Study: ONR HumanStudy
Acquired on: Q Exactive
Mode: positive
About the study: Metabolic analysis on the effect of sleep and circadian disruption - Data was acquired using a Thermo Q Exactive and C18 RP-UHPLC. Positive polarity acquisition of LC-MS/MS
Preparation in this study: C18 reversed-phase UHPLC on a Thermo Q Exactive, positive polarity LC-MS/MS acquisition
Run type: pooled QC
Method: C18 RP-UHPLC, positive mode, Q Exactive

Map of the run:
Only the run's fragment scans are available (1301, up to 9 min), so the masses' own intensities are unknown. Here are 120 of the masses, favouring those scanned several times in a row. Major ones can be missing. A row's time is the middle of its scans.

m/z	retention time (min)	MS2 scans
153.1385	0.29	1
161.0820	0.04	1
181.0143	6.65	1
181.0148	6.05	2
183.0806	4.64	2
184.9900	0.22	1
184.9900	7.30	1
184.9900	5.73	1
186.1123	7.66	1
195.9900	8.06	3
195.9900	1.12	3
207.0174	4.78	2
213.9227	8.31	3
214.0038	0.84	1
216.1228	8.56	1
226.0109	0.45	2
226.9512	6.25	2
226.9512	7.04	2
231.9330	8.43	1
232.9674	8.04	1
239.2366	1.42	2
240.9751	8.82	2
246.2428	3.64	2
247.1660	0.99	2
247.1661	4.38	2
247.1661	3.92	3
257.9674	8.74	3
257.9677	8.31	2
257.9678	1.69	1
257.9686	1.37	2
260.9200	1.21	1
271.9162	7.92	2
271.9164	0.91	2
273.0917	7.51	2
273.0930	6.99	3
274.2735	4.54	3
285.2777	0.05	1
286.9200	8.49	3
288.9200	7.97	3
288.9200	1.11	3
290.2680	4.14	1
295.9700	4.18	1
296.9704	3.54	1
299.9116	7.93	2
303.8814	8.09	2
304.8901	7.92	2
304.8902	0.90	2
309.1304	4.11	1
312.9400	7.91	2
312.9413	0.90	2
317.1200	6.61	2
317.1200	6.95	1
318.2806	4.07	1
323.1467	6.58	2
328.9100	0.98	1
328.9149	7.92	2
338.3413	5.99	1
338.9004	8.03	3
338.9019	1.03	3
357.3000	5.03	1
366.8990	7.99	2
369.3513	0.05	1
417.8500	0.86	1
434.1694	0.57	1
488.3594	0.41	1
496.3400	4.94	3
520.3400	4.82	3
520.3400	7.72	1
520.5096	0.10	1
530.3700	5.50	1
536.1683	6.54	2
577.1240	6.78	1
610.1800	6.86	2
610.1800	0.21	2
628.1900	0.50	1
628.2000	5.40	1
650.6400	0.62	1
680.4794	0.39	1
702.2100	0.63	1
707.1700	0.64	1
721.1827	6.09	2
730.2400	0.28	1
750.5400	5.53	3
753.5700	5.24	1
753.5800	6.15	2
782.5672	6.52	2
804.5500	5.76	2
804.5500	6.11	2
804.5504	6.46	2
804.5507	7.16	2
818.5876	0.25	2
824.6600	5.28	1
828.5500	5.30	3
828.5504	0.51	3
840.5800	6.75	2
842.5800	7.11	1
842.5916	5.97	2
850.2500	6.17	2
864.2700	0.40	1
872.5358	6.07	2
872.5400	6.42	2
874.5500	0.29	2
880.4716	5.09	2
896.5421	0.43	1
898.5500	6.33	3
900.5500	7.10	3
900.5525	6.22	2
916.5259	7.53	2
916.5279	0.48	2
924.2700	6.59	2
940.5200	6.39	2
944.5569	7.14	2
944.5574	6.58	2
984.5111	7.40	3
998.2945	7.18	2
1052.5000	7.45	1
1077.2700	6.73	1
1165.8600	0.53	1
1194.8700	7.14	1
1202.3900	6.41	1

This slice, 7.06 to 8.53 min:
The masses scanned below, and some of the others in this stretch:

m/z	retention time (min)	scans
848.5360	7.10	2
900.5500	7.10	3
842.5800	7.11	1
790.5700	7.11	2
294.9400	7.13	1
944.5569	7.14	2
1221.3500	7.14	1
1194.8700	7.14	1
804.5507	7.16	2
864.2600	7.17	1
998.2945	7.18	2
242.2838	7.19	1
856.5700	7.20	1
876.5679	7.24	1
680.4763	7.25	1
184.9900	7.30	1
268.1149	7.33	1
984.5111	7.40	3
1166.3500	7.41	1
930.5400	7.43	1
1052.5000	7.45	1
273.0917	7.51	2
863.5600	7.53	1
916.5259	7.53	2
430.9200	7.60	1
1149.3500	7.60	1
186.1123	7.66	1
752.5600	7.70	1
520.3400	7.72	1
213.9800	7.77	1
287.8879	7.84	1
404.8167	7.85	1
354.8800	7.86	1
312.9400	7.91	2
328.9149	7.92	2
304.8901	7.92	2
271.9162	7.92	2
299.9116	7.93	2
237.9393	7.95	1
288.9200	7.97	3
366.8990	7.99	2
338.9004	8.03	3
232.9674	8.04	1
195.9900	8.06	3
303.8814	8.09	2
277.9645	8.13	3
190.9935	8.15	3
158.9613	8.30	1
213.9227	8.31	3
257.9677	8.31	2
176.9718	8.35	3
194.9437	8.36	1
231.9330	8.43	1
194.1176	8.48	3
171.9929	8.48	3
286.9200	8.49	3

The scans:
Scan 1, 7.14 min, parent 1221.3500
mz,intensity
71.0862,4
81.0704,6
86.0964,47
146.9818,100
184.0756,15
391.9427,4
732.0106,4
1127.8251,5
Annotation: Likely siloxane background ion. This scan alone may not settle the call.

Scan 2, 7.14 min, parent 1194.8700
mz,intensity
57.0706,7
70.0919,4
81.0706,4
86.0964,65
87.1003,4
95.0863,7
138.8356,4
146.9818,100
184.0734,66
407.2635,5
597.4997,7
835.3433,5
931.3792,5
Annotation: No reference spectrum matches. No confident formula.

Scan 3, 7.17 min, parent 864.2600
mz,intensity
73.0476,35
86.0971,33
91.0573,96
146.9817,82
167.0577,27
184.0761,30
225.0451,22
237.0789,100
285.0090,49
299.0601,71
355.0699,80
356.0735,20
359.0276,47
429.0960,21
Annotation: Likely siloxane background ion.

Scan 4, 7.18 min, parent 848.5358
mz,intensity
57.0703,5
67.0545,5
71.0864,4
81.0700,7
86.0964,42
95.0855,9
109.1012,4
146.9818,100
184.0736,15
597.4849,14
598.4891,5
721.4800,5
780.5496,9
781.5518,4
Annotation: Tentative composition C45H80NNaO10P+. This ion alone may not settle the call.
Assigned peaks: m/z 57.0703 C4H9+; m/z 67.0545 C5H7+; m/z 71.0864 C5H11+; m/z 81.0700 C6H9+; m/z 86.0964 C5H12N+; m/z 95.0855 C7H11+; m/z 109.1012 C8H13+; m/z 146.9818 C2H5NaO4P+

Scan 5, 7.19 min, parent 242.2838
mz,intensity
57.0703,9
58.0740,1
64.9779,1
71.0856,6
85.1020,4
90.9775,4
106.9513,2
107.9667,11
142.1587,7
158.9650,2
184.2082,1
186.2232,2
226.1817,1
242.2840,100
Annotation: Ion formula C16H36N+; adduct and structure open. Likely class: Organonitrogen compounds.
Assigned peaks: m/z 57.0703 C4H9+ (C12H27N lost); m/z 71.0856 C5H11+ (C11H25N lost); m/z 85.1020 C6H13+ (C10H23N lost); m/z 142.1587 C9H20N+ (C7H16 lost); m/z 242.2840 C16H36N+ precursor

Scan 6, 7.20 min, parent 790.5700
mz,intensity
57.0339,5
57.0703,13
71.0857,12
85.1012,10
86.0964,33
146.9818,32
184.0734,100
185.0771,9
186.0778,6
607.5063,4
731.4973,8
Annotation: Tentative composition C44H82NNaO7P+. Likely class: Glycerophospholipids.
Assigned peaks: m/z 57.0339 C3H5O+; m/z 57.0703 C4H9+; m/z 71.0857 C5H11+; m/z 85.1012 C6H13+; m/z 86.0964 C5H12N+; m/z 146.9818 C2H5NaO4P+; m/z 731.4973 C41H73NaO7P+ (C3H9N lost)

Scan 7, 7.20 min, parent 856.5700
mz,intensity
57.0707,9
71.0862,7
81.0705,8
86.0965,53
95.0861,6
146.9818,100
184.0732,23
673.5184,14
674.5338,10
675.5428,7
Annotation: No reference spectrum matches. No confident formula.

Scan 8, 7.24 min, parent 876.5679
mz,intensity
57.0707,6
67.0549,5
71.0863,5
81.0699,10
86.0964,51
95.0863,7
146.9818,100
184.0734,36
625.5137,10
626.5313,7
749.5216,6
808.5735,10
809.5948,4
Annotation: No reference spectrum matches. No confident formula.

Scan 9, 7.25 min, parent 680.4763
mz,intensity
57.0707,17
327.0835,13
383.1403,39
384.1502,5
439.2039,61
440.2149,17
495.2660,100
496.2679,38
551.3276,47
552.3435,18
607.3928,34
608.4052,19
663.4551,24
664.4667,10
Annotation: Likely Tris(2,4-di-tert-butylphenyl)phosphate, CC(C)(C)c1ccc(OP(=O)(Oc2ccc(C(C)(C)C)cc2C(C)(C)C)Oc2ccc(C(C)(C)C)cc2C(C)(C)C)c(C(C)(C)C)c1 (C42H63O4P, [M+NH4]+). Likely class: Organic phosphoric acids and derivatives.
Structure candidates for C42H63O4P [M+NH4]+, most likely first: Tris(2,4-di-tert-butylphenyl)phosphate, CC(C)(C)c1ccc(OP(=O)(Oc2ccc(C(C)(C)C)cc2C(C)(C)C)Oc2ccc(C(C)(C)C)cc2C(C)(C)C)c(C(C)(C)C)c1: 84%; none of these: 16%
Assigned peaks: m/z 57.0707 C4H9+ from *C(C)(C)C; m/z 383.1403 C22H24O4P+; m/z 439.2039 C26H32O4P+; m/z 495.2660 C30H40O4P+ (C12H27N lost); m/z 551.3276 C34H48O4P+ (C8H19N lost); m/z 607.3928 C38H56O4P+ (C4H11N lost); m/z 663.4551 C42H64O4P+ (NH3 lost)

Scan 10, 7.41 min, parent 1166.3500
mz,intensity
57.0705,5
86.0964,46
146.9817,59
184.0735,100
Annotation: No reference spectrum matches. No confident formula.

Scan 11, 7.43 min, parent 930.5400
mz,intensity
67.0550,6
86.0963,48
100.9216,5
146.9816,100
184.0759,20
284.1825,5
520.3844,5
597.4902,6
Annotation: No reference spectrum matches. No confident formula.

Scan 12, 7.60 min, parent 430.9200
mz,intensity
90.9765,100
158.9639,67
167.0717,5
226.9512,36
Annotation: Likely inorganic or metal-containing ion.

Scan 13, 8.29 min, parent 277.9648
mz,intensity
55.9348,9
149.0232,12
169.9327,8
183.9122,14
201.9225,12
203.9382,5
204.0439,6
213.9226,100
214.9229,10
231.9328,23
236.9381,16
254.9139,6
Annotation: Likely inorganic or metal-containing ion.

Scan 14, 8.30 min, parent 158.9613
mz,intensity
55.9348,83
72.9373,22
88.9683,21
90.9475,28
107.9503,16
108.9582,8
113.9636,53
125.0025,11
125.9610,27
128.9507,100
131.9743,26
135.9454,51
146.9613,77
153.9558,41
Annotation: Likely salt cluster ion.

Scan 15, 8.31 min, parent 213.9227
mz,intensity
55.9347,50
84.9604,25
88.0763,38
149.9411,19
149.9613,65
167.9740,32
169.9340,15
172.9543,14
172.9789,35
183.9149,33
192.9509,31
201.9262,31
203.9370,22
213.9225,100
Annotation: Likely inorganic or metal-containing ion.

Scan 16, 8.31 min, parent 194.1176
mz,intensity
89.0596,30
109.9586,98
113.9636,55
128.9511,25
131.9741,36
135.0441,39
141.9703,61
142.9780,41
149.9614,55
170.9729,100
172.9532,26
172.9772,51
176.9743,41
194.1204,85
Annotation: Likely inorganic or metal-containing ion.

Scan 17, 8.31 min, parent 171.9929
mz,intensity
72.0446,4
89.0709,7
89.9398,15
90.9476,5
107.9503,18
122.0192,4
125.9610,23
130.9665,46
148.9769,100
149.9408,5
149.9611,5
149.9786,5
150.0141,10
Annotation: Likely inorganic or metal-containing ion.

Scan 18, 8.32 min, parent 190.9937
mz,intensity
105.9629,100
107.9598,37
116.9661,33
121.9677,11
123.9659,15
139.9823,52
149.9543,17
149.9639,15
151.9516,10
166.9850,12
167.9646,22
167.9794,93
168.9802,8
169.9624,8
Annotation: Likely inorganic or metal-containing ion.

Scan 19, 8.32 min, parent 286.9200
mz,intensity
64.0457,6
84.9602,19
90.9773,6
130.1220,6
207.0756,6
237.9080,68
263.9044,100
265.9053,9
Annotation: Likely inorganic or metal-containing ion.

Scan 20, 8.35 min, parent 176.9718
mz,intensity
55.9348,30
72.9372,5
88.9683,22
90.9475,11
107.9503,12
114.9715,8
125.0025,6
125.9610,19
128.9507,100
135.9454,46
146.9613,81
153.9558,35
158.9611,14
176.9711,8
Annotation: Likely inorganic or metal-containing ion.

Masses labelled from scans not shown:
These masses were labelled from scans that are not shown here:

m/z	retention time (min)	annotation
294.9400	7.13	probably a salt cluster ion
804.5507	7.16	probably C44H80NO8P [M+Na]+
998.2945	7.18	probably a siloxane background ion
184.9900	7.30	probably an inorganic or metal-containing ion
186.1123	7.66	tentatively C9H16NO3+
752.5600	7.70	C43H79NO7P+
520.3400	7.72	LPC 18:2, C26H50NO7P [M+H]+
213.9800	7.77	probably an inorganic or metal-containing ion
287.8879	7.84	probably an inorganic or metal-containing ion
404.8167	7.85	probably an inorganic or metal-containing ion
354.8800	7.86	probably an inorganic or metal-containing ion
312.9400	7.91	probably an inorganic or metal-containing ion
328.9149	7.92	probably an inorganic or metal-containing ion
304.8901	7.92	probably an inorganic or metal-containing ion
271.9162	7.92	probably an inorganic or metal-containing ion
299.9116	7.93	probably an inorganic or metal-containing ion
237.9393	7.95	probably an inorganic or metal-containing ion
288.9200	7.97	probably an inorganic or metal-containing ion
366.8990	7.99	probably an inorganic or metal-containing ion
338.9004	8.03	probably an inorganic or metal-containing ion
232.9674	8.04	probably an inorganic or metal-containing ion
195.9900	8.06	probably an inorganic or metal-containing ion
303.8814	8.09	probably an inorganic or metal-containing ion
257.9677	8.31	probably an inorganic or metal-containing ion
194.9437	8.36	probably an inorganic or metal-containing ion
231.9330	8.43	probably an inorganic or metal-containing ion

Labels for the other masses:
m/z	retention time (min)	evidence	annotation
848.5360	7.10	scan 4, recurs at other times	tentatively C45H80NNaO10P+ (perhaps background, or a peak's tail)
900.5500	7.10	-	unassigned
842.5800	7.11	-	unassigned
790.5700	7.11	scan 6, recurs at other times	tentatively C44H82NNaO7P+ (perhaps background, or a peak's tail)
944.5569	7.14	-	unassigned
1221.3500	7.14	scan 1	probably a siloxane background ion
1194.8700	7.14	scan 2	unassigned
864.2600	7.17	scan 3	probably a siloxane background ion
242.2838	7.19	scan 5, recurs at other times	C16H36N+ (perhaps background, or a peak's tail)
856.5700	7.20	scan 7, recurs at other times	unassigned (perhaps background, or a peak's tail)
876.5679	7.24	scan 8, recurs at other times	unassigned (perhaps background, or a peak's tail)
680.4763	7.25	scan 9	likely Tris(2,4-di-tert-butylphenyl)phosphate, C42H63O4P [M+NH4]+, usually a lab contaminant
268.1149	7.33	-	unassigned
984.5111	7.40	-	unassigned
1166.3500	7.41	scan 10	unassigned
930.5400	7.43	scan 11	unassigned
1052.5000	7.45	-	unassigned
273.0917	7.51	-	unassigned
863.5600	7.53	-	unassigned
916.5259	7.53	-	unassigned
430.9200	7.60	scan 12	probably an inorganic or metal-containing ion
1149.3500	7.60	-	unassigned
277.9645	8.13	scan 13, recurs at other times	probably an inorganic or metal-containing ion (perhaps background, or a peak's tail)
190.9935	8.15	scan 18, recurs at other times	probably an inorganic or metal-containing ion (perhaps background, or a peak's tail)
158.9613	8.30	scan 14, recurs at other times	probably a salt cluster ion (perhaps background, or a peak's tail)
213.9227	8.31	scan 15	probably an inorganic or metal-containing ion
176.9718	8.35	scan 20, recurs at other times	probably an inorganic or metal-containing ion (perhaps background, or a peak's tail)
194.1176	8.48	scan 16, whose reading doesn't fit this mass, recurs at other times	unassigned (perhaps background, or a peak's tail)
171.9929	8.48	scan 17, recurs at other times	probably an inorganic or metal-containing ion (perhaps background, or a peak's tail)
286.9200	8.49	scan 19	probably an inorganic or metal-containing ion